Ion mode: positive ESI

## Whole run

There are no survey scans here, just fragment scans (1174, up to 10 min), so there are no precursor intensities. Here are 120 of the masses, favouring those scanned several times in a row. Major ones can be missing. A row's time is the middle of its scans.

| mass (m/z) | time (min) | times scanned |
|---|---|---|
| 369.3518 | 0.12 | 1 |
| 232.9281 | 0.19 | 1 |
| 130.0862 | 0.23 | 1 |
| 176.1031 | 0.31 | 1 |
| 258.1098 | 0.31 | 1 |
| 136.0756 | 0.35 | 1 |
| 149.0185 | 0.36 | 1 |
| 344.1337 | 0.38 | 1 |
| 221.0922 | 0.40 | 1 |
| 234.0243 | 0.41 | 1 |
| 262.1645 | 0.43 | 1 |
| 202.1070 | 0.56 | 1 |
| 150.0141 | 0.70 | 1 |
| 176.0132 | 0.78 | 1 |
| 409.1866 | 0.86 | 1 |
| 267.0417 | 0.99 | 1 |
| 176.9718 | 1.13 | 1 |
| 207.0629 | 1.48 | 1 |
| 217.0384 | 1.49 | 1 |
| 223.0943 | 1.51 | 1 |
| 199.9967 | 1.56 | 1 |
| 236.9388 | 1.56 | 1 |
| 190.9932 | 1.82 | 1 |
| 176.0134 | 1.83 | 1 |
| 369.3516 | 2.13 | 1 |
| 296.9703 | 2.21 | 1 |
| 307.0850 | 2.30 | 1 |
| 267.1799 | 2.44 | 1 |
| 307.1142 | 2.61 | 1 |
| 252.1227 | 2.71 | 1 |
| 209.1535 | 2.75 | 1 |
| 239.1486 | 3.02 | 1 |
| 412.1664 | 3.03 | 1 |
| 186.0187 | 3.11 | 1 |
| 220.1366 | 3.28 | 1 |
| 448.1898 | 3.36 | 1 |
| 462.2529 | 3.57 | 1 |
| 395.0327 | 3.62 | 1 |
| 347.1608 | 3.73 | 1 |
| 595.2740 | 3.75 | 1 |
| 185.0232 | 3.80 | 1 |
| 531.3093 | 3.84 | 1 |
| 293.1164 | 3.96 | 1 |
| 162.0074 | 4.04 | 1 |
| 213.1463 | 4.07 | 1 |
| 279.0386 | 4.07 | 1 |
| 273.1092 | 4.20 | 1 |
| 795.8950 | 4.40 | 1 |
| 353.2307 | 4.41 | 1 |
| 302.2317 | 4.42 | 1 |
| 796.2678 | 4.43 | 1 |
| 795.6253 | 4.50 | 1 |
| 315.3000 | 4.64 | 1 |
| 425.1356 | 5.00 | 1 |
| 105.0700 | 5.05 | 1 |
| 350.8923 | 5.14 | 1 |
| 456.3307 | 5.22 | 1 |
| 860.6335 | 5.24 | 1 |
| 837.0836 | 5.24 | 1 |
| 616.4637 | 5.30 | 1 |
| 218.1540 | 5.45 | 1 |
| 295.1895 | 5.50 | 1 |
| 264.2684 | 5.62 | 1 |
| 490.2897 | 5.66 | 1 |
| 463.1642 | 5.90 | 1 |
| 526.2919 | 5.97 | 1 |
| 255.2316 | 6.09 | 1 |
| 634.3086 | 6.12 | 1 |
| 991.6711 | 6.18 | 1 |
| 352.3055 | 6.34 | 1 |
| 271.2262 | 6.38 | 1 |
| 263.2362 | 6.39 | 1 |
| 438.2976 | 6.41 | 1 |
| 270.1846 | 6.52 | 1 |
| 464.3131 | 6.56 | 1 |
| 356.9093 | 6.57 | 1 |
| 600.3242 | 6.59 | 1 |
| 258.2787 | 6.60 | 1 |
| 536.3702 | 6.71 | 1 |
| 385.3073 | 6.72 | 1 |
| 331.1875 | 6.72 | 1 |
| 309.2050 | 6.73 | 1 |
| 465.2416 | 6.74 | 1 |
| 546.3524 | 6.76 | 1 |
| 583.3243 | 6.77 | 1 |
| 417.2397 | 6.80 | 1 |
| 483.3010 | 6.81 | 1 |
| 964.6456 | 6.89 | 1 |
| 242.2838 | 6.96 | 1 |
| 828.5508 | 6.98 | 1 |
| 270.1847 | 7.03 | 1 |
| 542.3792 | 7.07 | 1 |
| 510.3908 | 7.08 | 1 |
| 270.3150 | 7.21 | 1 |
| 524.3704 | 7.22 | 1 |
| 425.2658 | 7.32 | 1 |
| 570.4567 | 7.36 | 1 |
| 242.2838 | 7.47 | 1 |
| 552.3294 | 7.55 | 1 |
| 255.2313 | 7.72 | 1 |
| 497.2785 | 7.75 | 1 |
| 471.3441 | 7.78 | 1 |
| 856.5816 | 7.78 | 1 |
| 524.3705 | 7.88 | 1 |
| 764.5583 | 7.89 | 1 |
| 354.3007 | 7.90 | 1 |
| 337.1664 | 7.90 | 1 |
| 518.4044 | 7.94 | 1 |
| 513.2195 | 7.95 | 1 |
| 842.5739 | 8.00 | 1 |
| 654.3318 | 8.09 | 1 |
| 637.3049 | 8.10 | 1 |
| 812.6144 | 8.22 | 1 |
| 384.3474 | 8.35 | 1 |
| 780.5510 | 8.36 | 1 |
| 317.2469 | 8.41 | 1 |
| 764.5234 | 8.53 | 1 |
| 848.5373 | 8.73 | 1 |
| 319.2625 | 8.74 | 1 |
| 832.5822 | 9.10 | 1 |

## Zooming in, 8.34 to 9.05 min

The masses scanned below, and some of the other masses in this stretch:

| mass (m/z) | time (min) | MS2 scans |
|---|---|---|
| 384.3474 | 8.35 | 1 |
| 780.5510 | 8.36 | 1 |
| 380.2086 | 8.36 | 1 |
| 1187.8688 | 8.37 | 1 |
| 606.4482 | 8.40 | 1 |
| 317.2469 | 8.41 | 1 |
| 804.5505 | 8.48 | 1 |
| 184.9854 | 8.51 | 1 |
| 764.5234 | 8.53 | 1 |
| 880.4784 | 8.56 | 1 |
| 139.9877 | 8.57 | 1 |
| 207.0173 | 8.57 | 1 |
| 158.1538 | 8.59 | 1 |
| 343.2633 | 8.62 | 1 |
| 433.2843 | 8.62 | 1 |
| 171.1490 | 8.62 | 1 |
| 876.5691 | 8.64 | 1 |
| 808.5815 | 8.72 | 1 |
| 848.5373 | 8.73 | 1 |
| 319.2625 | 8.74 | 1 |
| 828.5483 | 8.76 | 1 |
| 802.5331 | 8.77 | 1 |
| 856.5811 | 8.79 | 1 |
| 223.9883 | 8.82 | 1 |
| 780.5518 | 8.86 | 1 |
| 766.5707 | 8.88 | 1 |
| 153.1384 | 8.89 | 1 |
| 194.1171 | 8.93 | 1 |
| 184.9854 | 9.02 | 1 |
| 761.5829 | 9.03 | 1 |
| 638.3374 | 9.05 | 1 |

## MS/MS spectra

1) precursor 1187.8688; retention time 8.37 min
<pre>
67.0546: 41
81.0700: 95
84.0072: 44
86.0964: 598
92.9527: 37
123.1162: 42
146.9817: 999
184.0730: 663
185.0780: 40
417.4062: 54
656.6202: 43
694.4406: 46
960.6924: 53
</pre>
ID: Low-mass fragments fit 86.0964 C5H12N+, 81.0700 C6H9+.

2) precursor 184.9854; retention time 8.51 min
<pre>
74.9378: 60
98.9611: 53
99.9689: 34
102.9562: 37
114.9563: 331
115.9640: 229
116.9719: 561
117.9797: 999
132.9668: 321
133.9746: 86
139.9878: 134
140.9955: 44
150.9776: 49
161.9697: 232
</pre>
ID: Reads as inorganic or metal-containing ion.

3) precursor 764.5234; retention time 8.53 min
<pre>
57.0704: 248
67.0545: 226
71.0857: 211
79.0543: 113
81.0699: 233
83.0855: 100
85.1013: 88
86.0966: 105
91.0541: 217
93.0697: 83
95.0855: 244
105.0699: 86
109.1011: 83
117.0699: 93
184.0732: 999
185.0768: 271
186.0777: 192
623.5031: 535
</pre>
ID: Best ion formula, uncertain: C43H75NO8P+. Likely class: Glycerophospholipids.
Peak formulas, by exact mass:
- 623.5031 = C41H67O4+
- 184.0732 = C5H15NO4P+
- 117.0699 = C9H9+
- 109.1011 = C8H13+
- 105.0699 = C8H9+
- 95.0855 = C7H11+
- 93.0697 = C7H9+
- 91.0541 = C7H7+
- 86.0966 = C5H12N+
- 85.1013 = C6H13+
- 83.0855 = C6H11+
- 81.0699 = C6H9+
- 79.0543 = C6H7+
- 71.0857 = C5H11+
- 67.0545 = C5H7+
- 57.0704 = C4H9+

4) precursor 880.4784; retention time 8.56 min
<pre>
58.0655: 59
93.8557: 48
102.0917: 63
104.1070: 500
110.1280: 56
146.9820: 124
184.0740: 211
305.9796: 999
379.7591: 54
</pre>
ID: Low-mass fragments fit 104.1070 C5H14NO+, 102.0917 C5H12NO+, 58.0655 C3H8N+. Possible markers: 104.1070 (choline).

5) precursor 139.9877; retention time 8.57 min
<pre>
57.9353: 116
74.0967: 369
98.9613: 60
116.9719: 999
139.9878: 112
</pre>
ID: Reads as inorganic or metal-containing ion. A better scan would help confirm this.

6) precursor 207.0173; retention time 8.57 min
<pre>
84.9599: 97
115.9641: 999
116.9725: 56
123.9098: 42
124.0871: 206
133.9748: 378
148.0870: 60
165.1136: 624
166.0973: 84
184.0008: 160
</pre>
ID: Unknown.

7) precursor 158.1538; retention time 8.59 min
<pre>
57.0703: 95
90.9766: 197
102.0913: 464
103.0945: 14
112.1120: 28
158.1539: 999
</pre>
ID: C9H20NO+; most likely C9H19NO as [M+H]+. No structure assigned.
Peak formulas, by exact mass:
- 158.1539 = C9H20NO+ precursor
- 112.1120 = C7H14N+ (C2H6O lost)
- 102.0913 = C5H12NO+ (C4H8 lost)
- 57.0703 = C4H9+

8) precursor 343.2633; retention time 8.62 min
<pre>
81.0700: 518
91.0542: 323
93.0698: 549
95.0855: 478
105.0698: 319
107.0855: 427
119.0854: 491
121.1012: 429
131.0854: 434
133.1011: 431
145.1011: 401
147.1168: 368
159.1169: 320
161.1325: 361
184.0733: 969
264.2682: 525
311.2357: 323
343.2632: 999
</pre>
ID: Low-mass fragments fit 161.1325 C12H17+, 159.1169 C12H15+, 147.1168 C11H15+, 145.1011 C11H13+, 133.1011 C10H13+, 131.0854 C10H11+, 121.1012 C9H13+, 119.0854 C9H11+, 107.0855 C8H11+, 105.0698 C8H9+, 95.0855 C7H11+, 93.0698 C7H9+, 91.0542 C7H7+, 81.0700 C6H9+. Possible markers: 91.0542 (benzyl or tropylium).

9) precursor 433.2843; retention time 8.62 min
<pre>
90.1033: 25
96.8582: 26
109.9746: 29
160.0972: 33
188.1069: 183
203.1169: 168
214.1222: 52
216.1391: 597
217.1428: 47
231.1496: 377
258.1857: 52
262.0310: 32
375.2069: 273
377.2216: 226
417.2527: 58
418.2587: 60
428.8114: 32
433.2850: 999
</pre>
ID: Likely CCOc1ccc2c(c1)C(C)=CC(C)(C)N2c1cc(OCC)cc2c1NC(C)(C)C=C2C (C28H36N2O2, [M+H]+). Likely class: Quinolines and derivatives.
Ranked candidates for C28H36N2O2 [M+H]+:
- CCOc1ccc2c(c1)C(C)=CC(C)(C)N2c1cc(OCC)cc2c1NC(C)(C)C=C2C, p=0.78
- CCOc1ccc2c(c1)C(C)=CC(C)(C)N2c1c(OCC)ccc2c1C(C)=CC(C)(C)N2, p=0.04
- not listed, p=0.18
Peak formulas, by exact mass:
- 433.2850 = C28H37N2O2+ precursor
- 417.2527 = C27H33N2O2+ (CH4 lost)
- 377.2216 = C24H29N2O2+ (C4H8 lost)
- 375.2069 = C24H27N2O2+ (C4H10 lost)
- 258.1857 = C17H24NO+
- 231.1496 = C14H19N2O+
- 216.1391 = C14H18NO+
- 214.1222 = C14H16NO+
- 203.1169 = C12H15N2O+
- 188.1069 = C12H14NO+

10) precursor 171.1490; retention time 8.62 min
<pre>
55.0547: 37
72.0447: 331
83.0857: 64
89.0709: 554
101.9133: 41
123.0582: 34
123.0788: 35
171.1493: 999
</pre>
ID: C9H19N2O+; most likely C9H18N2O as [M+H]+. No structure assigned.
Ranked candidates for C9H18N2O [M+H]+:
- 3-Cyclohexyl-1,1-dimethylurea, CN(C)C(=O)NC1CCCCC1, p=0.28
- not listed, p=0.72
Peak formulas, by exact mass:
- 171.1493 = C9H19N2O+ precursor
- 89.0709 = C3H9N2O+ (C6H10 lost)
- 83.0857 = C6H11+ (C3H8N2O lost)
- 72.0447 = C3H6NO+ (C6H13N lost)
- 55.0547 = C4H7+

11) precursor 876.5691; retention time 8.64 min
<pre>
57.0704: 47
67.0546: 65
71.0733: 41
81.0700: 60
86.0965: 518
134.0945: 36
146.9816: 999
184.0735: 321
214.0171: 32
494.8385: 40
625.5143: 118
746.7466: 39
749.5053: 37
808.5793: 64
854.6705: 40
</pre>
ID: Low-mass fragments fit 86.0965 C5H12N+, 81.0700 C6H9+, 67.0546 C5H7+.

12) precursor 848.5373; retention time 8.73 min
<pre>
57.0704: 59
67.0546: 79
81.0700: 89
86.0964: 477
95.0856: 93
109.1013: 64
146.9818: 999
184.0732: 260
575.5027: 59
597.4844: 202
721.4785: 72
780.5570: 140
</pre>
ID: Best ion formula, uncertain: C45H80NNaO10P+. This ion alone may not settle the call.
Peak formulas, by exact mass:
- 146.9818 = C2H5NaO4P+
- 109.1013 = C8H13+
- 95.0856 = C7H11+
- 86.0964 = C5H12N+
- 81.0700 = C6H9+
- 67.0546 = C5H7+
- 57.0704 = C4H9+

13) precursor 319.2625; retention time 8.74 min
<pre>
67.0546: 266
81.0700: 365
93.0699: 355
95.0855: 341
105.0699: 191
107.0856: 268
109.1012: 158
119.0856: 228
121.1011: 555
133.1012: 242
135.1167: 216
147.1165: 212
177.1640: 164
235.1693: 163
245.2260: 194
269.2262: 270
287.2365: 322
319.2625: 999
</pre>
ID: A weak lead: FA 20:3;O methyl ester, C21H36O3, [M+H-H2O]+.
Peak formulas, by exact mass:
- 319.2625 = C21H35O2+ precursor
- 287.2365 = C20H31O+ (CH4O lost)
- 269.2262 = C20H29+
- 245.2260 = C18H29+ (C3H6O2 lost)
- 235.1693 = C15H23O2+ (C6H12 lost)
- 177.1640 = C13H21+
- 147.1165 = C11H15+
- 135.1167 = C10H15+
- 133.1012 = C10H13+
- 121.1011 = C9H13+
- 119.0856 = C9H11+
- 109.1012 = C8H13+
- 107.0856 = C8H11+
- 105.0699 = C8H9+
- 95.0855 = C7H11+
- 93.0699 = C7H9+
- 81.0700 = C6H9+
- 67.0546 = C5H7+

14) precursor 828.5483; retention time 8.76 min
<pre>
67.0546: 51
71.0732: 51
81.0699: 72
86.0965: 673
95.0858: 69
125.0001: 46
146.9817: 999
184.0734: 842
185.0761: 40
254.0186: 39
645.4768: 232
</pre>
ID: C46H80NNaO8P+; most likely C46H80NO8P as [M+Na]+. No structure assigned.
Peak formulas, by exact mass:
- 146.9817 = C2H5NaO4P+
- 95.0858 = C7H11+
- 86.0965 = C5H12N+
- 81.0699 = C6H9+
- 67.0546 = C5H7+

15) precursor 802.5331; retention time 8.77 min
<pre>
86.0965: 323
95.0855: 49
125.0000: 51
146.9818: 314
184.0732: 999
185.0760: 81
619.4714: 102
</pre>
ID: Best ion formula, uncertain: C44H78NNaO8P+.
Peak formulas, by exact mass:
- 146.9818 = C2H5NaO4P+
- 95.0855 = C7H11+
- 86.0965 = C5H12N+

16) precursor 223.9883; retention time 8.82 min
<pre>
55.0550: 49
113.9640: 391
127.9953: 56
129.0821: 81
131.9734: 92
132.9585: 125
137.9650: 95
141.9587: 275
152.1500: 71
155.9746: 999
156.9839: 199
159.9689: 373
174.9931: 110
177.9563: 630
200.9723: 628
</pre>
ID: Reads as inorganic or metal-containing ion.

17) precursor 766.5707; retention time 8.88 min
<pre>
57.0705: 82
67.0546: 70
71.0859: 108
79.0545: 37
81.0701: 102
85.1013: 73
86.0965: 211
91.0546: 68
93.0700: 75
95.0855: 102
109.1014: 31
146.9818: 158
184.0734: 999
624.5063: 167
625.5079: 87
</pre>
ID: Best ion formula, uncertain: C44H81NO7P+. A better scan would help confirm this.
Peak formulas, by exact mass:
- 184.0734 = C5H15NO4P+
- 95.0855 = C7H11+
- 93.0700 = C7H9+
- 91.0546 = C7H7+
- 86.0965 = C5H12N+
- 85.1013 = C6H13+
- 81.0701 = C6H9+
- 71.0859 = C5H11+
- 67.0546 = C5H7+
- 57.0705 = C4H9+

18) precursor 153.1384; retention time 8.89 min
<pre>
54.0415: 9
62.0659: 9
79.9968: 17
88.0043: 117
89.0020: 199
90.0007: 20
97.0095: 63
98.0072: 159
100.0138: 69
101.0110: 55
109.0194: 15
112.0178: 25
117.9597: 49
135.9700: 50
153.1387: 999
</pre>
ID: Best ion formula, uncertain: C9H17N2+. A better scan would help confirm this.

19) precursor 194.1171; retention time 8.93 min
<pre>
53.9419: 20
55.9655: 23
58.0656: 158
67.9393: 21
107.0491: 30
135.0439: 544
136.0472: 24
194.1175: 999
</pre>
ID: [M]+ of C11H16NO2; best candidate, uncertain: (4-carboxyphenyl)methyl-trimethylazanium, C[N+](C)(C)Cc1ccc(C(=O)O)cc1.
Ranked candidates for C11H16NO2 [M]+:
- (4-carboxyphenyl)methyl-trimethylazanium, C[N+](C)(C)Cc1ccc(C(=O)O)cc1, p=0.57
- (3-carboxyphenyl)methyl-trimethylazanium, C[N+](C)(C)Cc1cccc(C(=O)O)c1, p=0.06
- not listed, p=0.37
Peak formulas, by exact mass:
- 194.1175 = C11H16NO2+ precursor
- 135.0439 = C8H7O2+ (C3H9N lost)
- 107.0491 = C7H7O+ (C4H9NO lost)
- 58.0656 = C3H8N+

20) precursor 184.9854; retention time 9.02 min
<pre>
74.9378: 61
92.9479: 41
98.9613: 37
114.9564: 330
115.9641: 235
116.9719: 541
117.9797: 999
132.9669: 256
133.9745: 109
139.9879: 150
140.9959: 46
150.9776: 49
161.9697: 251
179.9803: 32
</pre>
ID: Reads as inorganic or metal-containing ion.

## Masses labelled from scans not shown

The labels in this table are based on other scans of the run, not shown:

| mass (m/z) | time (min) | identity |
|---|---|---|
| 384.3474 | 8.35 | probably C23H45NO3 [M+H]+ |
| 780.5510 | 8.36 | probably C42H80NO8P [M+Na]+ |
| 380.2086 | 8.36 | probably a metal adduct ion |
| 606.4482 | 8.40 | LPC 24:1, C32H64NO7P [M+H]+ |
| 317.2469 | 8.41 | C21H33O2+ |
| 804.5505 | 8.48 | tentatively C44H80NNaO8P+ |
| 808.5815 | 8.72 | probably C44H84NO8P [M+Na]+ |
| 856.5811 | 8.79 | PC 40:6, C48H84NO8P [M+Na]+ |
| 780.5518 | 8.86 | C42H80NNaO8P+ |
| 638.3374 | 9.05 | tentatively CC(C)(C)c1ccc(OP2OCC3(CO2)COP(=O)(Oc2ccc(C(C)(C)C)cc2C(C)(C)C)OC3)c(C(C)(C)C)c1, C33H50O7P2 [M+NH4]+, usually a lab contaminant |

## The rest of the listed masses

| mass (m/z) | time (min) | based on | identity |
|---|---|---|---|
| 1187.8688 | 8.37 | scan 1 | not assigned |
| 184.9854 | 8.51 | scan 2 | probably an inorganic or metal-containing ion |
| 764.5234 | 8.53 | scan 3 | tentatively C43H75NO8P+ |
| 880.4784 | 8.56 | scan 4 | not assigned |
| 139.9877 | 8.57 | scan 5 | probably an inorganic or metal-containing ion |
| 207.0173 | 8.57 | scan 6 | not assigned |
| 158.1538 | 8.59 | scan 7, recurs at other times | probably C9H19NO [M+H]+ (perhaps background, or a peak's tail) |
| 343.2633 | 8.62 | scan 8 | not assigned |
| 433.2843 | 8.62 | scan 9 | likely CCOc1ccc2c(c1)C(C)=CC(C)(C)N2c1cc(OCC)cc2c1NC(C)(C)C=C2C, C28H36N2O2 [M+H]+, usually a lab contaminant |
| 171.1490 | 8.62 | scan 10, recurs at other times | probably C9H18N2O [M+H]+ (perhaps background, or a peak's tail) |
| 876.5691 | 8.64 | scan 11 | not assigned |
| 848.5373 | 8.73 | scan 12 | tentatively C45H80NNaO10P+ |
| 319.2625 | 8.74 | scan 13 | tentatively FA 20:3;O methyl ester, C21H36O3 [M+H-H2O]+ |
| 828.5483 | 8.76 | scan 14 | probably C46H80NO8P [M+Na]+ |
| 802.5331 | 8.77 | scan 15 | tentatively C44H78NNaO8P+ |
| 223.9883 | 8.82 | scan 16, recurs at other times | probably an inorganic or metal-containing ion (perhaps background, or a peak's tail) |
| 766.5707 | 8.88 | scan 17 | tentatively C44H81NO7P+ |
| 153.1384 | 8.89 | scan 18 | tentatively C9H17N2+ |
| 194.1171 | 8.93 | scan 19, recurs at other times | tentatively (4-carboxyphenyl)methyl-trimethylazanium, C11H16NO2 [M]+, usually a lab contaminant (perhaps background, or a peak's tail) |
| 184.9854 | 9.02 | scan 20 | probably an inorganic or metal-containing ion |
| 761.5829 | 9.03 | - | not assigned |